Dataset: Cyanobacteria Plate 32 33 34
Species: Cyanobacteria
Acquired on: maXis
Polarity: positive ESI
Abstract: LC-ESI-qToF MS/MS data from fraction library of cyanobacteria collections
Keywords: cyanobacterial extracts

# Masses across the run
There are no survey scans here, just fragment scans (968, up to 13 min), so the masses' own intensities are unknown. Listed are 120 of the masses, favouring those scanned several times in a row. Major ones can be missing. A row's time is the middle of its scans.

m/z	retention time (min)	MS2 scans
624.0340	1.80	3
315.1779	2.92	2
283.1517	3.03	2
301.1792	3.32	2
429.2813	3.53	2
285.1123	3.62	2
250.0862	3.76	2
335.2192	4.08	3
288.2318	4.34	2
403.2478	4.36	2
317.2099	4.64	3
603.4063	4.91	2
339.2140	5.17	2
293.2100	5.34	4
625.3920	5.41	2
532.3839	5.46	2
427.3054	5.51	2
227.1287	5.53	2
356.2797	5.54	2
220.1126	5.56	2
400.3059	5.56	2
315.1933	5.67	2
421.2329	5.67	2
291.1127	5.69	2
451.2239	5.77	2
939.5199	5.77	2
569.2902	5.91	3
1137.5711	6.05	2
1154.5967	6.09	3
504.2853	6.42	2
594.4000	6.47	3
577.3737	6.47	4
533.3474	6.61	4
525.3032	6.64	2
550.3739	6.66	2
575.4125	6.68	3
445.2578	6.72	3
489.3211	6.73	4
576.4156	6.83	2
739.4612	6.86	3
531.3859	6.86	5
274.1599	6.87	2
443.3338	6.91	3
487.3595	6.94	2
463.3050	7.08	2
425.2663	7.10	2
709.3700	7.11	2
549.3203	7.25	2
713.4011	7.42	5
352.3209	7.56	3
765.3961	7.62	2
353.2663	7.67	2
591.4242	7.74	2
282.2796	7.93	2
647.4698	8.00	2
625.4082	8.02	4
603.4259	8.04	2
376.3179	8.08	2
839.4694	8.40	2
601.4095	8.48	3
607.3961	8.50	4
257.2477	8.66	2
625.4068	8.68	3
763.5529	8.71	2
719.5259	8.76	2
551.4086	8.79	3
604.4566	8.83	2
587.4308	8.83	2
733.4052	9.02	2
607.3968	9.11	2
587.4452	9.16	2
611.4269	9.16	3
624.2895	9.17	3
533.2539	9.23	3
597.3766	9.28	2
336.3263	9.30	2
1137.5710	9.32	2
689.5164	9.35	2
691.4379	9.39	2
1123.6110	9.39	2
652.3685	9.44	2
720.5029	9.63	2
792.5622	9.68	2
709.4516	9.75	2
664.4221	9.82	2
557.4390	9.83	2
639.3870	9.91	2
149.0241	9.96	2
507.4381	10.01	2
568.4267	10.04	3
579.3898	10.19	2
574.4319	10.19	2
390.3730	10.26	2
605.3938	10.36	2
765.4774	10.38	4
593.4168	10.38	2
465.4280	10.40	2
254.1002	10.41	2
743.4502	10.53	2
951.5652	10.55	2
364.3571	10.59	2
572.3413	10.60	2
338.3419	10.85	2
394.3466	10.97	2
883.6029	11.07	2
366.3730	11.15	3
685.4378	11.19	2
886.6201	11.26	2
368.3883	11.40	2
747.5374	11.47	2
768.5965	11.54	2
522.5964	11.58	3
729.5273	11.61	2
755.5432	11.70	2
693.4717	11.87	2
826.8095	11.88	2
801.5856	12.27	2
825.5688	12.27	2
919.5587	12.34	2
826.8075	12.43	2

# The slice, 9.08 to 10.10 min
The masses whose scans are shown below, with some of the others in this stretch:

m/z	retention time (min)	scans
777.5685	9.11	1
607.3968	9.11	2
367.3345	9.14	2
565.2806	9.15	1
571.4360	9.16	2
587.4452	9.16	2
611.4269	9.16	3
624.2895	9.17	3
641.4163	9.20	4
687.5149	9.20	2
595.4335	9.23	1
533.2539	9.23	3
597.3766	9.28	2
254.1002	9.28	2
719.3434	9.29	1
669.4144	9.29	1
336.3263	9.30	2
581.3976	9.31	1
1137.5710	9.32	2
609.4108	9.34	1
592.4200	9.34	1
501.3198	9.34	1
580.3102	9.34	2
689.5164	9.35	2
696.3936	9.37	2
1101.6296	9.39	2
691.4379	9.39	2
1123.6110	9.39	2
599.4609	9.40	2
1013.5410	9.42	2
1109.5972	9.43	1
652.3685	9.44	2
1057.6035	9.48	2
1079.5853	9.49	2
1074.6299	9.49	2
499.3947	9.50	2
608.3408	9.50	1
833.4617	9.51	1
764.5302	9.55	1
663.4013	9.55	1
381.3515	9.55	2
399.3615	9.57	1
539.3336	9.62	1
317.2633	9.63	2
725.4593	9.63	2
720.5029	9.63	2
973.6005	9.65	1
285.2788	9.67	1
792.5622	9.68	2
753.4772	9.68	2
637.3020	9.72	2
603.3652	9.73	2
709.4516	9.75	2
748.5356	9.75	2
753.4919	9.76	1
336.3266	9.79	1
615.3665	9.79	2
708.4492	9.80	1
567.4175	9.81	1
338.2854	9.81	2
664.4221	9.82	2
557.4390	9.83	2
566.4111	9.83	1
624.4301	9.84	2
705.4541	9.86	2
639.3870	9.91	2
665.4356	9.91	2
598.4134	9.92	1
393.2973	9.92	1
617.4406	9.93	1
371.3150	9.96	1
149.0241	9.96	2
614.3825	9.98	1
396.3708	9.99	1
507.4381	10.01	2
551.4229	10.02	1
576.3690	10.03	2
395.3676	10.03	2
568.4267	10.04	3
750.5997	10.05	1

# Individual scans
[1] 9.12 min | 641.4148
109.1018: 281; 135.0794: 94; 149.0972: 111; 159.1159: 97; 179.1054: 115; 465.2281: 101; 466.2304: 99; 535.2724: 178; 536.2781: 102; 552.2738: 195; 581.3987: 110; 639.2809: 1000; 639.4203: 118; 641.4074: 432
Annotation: Fragments with one fitting formula: 109.1018 C8H13+. Formula: undetermined. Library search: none.

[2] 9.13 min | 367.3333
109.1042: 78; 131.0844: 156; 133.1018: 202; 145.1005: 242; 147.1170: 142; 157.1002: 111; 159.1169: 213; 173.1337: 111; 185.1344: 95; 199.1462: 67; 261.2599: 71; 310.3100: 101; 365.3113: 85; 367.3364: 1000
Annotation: Composition C27H43+; not identified further. This scan alone may not settle the call.

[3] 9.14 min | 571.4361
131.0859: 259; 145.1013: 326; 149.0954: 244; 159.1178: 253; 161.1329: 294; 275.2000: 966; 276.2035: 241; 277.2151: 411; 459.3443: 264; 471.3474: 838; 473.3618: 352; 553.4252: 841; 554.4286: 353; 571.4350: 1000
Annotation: Mass differences fit H2O to 553.4252. Tentative composition C36H59O5+.

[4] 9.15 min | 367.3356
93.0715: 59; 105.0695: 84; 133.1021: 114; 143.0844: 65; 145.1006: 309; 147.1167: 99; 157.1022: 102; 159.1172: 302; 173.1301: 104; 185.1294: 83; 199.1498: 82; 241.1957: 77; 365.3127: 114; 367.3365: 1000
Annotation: Fragment formulas: 159.1172 C12H15+, 157.1022 C12H13+, 145.1006 C11H13+, 133.1021 C10H13+. Composition C27H43+; not identified further. Likely class: Steroids and steroid derivatives.

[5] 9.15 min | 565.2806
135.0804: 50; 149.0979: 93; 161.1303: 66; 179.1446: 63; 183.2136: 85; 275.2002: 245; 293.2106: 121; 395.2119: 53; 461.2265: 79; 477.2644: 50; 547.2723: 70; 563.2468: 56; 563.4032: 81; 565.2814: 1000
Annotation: Formula: undetermined. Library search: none.

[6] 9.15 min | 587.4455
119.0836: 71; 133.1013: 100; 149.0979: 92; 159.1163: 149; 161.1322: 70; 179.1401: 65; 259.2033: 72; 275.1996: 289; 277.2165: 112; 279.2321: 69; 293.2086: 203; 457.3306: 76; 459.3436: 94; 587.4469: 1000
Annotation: Tentative composition C40H59O3+.

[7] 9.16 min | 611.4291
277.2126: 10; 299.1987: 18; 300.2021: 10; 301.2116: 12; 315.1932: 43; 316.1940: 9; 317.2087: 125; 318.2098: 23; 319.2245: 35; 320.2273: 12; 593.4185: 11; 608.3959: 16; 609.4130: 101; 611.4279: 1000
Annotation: Candidate ion formulas, none certain: C33H59N2O8+ 0.40. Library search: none.

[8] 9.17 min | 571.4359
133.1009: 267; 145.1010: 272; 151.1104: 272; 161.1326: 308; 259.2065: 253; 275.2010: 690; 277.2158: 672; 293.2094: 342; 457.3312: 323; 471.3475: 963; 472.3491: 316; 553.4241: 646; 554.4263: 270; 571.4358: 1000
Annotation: Mass differences fit H2O to 553.4241. Tentative composition C36H59O5+.

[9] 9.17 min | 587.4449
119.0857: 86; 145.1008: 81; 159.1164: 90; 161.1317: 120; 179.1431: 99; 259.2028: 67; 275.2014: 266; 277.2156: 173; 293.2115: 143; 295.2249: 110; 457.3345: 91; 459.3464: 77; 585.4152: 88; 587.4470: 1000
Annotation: Fragments with one fitting formula: 161.1317 C12H17+, 159.1164 C12H15+, 145.1008 C11H13+, 119.0857 C9H11+. Formula: undetermined. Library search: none. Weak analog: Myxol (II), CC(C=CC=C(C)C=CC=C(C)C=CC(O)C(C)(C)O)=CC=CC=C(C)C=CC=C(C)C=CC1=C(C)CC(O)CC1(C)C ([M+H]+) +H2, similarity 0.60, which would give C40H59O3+.

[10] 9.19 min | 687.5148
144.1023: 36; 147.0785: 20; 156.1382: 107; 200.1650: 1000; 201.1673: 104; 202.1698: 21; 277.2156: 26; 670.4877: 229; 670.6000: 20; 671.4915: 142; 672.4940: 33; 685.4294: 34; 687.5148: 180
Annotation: Level 4: C36H68N6O5 | [M+Na]+.

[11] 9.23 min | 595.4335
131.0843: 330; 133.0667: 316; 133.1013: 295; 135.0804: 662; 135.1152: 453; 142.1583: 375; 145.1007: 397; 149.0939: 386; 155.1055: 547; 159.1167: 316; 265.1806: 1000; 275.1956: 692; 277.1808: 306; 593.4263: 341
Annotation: Fragments with one fitting formula: 159.1167 C12H15+, 145.1007 C11H13+, 142.1583 C9H20N+, 133.1013 C10H13+. Formula: undetermined. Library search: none.

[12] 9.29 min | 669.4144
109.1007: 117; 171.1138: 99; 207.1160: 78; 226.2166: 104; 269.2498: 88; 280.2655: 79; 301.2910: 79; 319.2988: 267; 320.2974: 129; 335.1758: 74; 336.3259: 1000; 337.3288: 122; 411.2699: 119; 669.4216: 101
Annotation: Fragments with one fitting formula: 109.1007 C8H13+. Formula: undetermined. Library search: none.

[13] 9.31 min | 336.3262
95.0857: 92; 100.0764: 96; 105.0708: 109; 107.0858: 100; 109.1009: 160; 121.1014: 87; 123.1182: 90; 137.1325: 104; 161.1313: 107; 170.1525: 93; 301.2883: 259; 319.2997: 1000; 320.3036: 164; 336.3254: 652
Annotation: Fragments: 319.2997 C22H39O+, 301.2883 C22H37+, 137.1325 C10H17+, 109.1009 C8H13+, 107.0858 C8H11+, 105.0708 C8H9+. Tentative composition C22H42NO+.

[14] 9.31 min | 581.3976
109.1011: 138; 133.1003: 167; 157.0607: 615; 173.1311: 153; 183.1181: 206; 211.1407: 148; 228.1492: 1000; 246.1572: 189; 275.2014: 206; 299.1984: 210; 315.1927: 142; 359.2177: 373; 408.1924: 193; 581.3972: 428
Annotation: Fragments with one fitting formula: 109.1011 C8H13+. Formula: undetermined. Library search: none.

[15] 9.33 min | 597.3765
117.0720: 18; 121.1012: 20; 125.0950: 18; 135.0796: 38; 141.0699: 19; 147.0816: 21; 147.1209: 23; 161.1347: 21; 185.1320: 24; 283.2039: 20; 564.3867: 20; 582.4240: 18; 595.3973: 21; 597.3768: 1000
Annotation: Peaks explained: 185.1320 C14H17+, 141.0699 C11H9+, 135.0796 C9H11O+, 125.0950 C8H13O+, 121.1012 C9H13+. Tentative composition C34H54NaO7+.

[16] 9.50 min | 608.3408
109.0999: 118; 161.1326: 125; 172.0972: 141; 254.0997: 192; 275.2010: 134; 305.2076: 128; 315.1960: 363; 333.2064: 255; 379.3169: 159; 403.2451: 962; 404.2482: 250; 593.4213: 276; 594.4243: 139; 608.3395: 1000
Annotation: Fragments with one fitting formula: 172.0972 C8H14NO3+, 161.1326 C12H17+. Formula: undetermined. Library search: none.

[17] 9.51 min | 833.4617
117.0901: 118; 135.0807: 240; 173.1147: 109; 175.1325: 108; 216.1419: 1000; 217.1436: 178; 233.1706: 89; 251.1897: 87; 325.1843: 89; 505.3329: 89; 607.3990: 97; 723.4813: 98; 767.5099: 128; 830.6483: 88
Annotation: Fragment formulas: 175.1325 C9H19O3+, 135.0807 C9H11O+, 117.0901 C6H13O2+. Tentative composition C48H61N6O7+. Some main peaks are unassigned, so the spectrum may be mixed.

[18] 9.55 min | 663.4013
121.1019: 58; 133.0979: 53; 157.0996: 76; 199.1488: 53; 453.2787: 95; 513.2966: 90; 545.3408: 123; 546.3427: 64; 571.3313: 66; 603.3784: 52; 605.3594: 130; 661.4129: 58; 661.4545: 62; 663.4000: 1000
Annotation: Mass differences fit C2H4O2 to 603.3784. Fragments with one fitting formula: 121.1019 C9H13+. Formula: undetermined. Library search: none.

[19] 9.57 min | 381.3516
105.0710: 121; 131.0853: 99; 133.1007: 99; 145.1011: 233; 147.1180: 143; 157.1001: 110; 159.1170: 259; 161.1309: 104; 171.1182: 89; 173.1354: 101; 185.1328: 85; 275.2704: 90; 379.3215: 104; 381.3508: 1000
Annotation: Composition C28H45+; not identified further. This ion alone may not settle the call.

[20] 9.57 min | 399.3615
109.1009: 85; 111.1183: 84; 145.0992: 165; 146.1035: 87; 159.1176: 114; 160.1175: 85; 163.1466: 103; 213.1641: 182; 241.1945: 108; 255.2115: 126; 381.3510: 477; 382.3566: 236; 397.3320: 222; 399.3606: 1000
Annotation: Mass differences fit H2O to 381.3510. Composition C28H47O+; not identified further.

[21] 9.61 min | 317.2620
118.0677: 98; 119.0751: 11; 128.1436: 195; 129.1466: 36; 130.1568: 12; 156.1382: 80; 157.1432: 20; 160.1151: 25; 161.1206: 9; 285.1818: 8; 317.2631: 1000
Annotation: Assigned product ions: 160.1151 C8H18NS+, 156.1382 C9H18NO+, 128.1436 C8H18N+, 118.0677 C5H12NS+. Tentative composition C17H37N2OS+.
Ranked candidates for C17H36N2OS [M+H]+:
- 0.19 CCCCN(CCCC)SC(=O)N(CCCC)CCCC (in silico)
- 0.81 not listed

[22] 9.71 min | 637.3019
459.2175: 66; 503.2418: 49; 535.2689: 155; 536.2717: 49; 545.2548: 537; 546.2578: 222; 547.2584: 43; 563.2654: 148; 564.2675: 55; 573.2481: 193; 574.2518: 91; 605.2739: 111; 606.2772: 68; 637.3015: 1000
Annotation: Likely formula C37H40N4O6 ([M+H]+, ion C37H41N4O6+). Likely class: Tetrapyrroles and derivatives.
Ranked candidates for C37H40N4O6 [M+H]+:
- 0.33 C=Cc1c(C)c2cc3[nH]c(cc4nc(c(CC(=O)OC)c5nc(cc1[nH]2)C(C)=C5C(=O)OC)C(CCC(=O)OC)C4C)c(C)c3C=C
- 0.03 C=Cc1cc2cc3[nH]c(cc4nc(cc5nc(cc1[nH]2)C(C)=C5CCC(=O)OC)C(CCC(=O)OC)=C4C)c(C)c3CCC(=O)OC
- 0.64 not listed

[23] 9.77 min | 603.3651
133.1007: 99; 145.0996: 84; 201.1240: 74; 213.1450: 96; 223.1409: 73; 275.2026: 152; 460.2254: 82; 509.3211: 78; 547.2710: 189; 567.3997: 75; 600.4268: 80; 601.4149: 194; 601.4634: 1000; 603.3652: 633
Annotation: Fragments with one fitting formula: 133.1007 C10H13+. Formula: undetermined. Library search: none.

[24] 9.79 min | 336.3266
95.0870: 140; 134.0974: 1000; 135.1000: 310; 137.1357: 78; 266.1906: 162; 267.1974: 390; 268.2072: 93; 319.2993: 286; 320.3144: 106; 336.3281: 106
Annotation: Mass differences fit NH3 to 319.2993. Tentative composition C22H42NO+.

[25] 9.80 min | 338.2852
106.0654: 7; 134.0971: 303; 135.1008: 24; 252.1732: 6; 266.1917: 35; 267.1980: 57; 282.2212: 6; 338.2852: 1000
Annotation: Fragment formulas: 266.1917 C19H24N+, 134.0971 C9H12N+. [M+H]+ of C24H35N, probably CC(C)(C)CC(C)(C)c1ccc(Nc2ccc(C(C)(C)C)cc2)cc1. Likely class: Benzene and substituted derivatives.
Ranked candidates for C24H35N [M+H]+:
- 0.75 CC(C)(C)CC(C)(C)c1ccc(Nc2ccc(C(C)(C)C)cc2)cc1
- 0.25 not listed

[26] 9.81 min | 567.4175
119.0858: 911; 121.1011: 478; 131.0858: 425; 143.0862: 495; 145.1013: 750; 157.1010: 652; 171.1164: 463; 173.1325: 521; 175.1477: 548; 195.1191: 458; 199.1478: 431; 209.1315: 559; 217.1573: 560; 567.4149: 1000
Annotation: Tentative composition C40H55O2+. Likely class: Prenol lipids.

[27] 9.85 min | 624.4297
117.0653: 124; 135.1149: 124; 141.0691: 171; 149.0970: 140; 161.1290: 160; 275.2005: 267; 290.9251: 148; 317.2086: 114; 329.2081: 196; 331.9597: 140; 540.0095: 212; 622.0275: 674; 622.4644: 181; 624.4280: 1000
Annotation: Fragments with one fitting formula: 149.0970 C10H13O+, 141.0691 C11H9+, 117.0653 C4H9N2O2+. Formula: undetermined. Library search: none.

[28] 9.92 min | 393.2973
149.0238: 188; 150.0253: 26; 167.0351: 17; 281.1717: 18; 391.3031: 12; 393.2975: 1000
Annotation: Likely formula C22H42O4 ([M+Na]+, ion C22H42NaO4+).

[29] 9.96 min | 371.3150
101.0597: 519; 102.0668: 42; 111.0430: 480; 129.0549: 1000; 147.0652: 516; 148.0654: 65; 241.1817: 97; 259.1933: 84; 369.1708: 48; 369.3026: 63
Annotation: Comes out with scan 28, and together they fit one molecule, C22H42O4, as [M+Na]+ there and [M+H]+ here. Peaks explained: 147.0652 C6H11O4+, 129.0549 C6H9O3+, 111.0430 C6H7O2+, 101.0597 C5H9O2+. Neutral formula C22H42O4 ([M+H]+); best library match Di(2-ethylhexyl) adipate, SMILES CCCCC(CC)COC(=O)CCCCC(=O)OCC(CC)CCCC. Belongs to Fatty Acyls.

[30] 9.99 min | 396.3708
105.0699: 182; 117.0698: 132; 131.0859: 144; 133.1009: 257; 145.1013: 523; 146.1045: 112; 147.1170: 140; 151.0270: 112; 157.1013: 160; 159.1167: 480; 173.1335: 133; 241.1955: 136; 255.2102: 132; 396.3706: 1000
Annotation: Tentative composition C29H47+. The selected precursor is its M+1 isotope peak.

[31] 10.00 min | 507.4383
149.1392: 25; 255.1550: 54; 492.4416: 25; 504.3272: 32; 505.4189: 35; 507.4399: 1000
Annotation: Tentative composition C30H60NaO4+.

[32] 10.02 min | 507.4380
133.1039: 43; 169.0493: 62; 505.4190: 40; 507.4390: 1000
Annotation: Tentative composition C30H60NaO4+.

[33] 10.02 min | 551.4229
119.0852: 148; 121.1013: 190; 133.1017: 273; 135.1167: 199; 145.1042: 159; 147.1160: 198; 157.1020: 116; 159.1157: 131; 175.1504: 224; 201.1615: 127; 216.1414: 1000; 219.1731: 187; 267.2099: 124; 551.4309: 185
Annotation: Fragments with one fitting formula: 157.1020 C12H13+, 135.1167 C10H15+, 133.1017 C10H13+, 121.1013 C9H13+, 119.0852 C9H11+. Formula: undetermined. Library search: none.

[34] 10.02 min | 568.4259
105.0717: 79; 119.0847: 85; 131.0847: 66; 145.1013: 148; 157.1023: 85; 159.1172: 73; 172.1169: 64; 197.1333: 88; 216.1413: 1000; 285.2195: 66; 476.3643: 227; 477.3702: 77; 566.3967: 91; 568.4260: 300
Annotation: Fragments with one fitting formula: 159.1172 C12H15+, 145.1013 C11H13+, 131.0847 C10H11+. Formula: undetermined. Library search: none.

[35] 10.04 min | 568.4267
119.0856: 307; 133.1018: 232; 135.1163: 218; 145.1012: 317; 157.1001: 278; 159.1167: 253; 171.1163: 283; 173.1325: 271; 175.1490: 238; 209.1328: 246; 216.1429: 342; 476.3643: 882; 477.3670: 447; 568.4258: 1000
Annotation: Fragments with one fitting formula: 173.1325 C13H17+, 171.1163 C13H15+, 159.1167 C12H15+, 145.1012 C11H13+, 119.0856 C9H11+. Formula: undetermined. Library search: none.

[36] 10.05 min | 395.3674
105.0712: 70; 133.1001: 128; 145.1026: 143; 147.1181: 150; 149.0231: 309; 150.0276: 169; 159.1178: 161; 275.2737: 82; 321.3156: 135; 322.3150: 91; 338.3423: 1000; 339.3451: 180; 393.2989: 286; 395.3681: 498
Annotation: Tentative composition C29H47+. This scan alone may not settle the call. Some main peaks are unassigned, so the spectrum may be mixed.

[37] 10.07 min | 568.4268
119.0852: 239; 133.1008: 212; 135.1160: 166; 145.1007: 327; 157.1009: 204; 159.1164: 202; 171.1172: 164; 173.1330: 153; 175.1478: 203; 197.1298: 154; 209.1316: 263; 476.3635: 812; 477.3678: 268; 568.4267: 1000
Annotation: Fragments with one fitting formula: 159.1164 C12H15+, 157.1009 C12H13+, 145.1007 C11H13+, 133.1008 C10H13+, 119.0852 C9H11+. Formula: undetermined. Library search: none.

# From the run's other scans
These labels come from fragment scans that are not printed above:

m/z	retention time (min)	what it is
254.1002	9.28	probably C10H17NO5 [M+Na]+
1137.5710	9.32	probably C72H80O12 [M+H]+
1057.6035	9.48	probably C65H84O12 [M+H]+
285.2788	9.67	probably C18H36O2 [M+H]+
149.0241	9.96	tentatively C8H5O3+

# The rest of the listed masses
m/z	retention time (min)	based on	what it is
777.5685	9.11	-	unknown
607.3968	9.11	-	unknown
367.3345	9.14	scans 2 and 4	probably C27H43+
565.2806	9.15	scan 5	unknown
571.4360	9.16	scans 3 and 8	tentatively C36H59O5+
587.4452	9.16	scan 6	tentatively C40H59O3+
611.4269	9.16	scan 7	unknown
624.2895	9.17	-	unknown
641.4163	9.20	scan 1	unknown
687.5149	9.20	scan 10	probably C36H68N6O5 [M+Na]+
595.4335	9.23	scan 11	unknown
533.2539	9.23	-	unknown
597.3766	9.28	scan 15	tentatively C34H54NaO7+
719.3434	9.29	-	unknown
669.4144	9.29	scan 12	unknown
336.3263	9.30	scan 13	tentatively C22H42NO+
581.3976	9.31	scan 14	unknown
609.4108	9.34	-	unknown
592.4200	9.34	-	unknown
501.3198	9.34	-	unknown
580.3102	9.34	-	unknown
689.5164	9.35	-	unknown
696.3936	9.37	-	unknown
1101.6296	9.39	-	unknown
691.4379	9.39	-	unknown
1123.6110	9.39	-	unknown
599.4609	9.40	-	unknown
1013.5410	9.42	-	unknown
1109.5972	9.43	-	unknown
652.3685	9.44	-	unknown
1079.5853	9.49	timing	probably [M+Na]+ of the molecule that gives 1057.6035 (C65H84O12)
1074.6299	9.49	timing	probably [M+NH4]+ of the molecule that gives 1057.6035 (C65H84O12)
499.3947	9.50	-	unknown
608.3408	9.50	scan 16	unknown
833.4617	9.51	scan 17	tentatively C48H61N6O7+ (the spectrum may be mixed)
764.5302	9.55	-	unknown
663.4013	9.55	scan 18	unknown
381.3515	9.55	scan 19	probably C28H45+
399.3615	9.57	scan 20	probably C28H47O+
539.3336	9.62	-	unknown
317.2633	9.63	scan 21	tentatively C17H37N2OS+
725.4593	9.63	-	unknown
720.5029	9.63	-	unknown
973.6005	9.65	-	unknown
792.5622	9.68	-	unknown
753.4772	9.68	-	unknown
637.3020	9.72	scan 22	probably C37H40N4O6 [M+H]+
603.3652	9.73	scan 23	unknown
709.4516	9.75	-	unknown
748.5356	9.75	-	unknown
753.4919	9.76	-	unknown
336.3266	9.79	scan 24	tentatively C22H42NO+
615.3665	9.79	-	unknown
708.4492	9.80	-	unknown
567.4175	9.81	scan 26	tentatively C40H55O2+
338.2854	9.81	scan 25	likely CC(C)(C)CC(C)(C)c1ccc(Nc2ccc(C(C)(C)C)cc2)cc1, C24H35N [M+H]+, usually a lab contaminant
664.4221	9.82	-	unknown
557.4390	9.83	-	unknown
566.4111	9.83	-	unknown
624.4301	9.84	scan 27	unknown
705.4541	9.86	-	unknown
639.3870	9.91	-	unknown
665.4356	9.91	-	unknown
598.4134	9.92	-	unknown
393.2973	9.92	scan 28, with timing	probably [M+Na]+ of the molecule that gives 371.3150 (putatively Di(2-ethylhexyl) adipate), usually a lab contaminant
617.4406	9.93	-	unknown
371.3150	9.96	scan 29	putatively Di(2-ethylhexyl) adipate, C22H42O4 [M+H]+, usually a lab contaminant
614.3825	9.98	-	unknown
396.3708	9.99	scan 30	perhaps an isotope peak of C29H47+
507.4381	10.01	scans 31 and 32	tentatively C30H60NaO4+
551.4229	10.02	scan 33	unknown
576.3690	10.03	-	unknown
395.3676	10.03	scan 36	tentatively C29H47+ (the spectrum may be mixed)
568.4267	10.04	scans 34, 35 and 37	unknown
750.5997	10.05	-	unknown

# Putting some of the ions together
- At 9.48 min, 3 masses probably come from one molecule, C65H84O12: 1057.6035 [M+H]+, 1079.5853 [M+Na]+ and 1074.6299 [M+NH4]+.
- At 9.96 min, 2 masses probably come from one molecule, putatively Di(2-ethylhexyl) adipate (C22H42O4), usually a lab contaminant: 371.3150 [M+H]+ and 393.2973 [M+Na]+.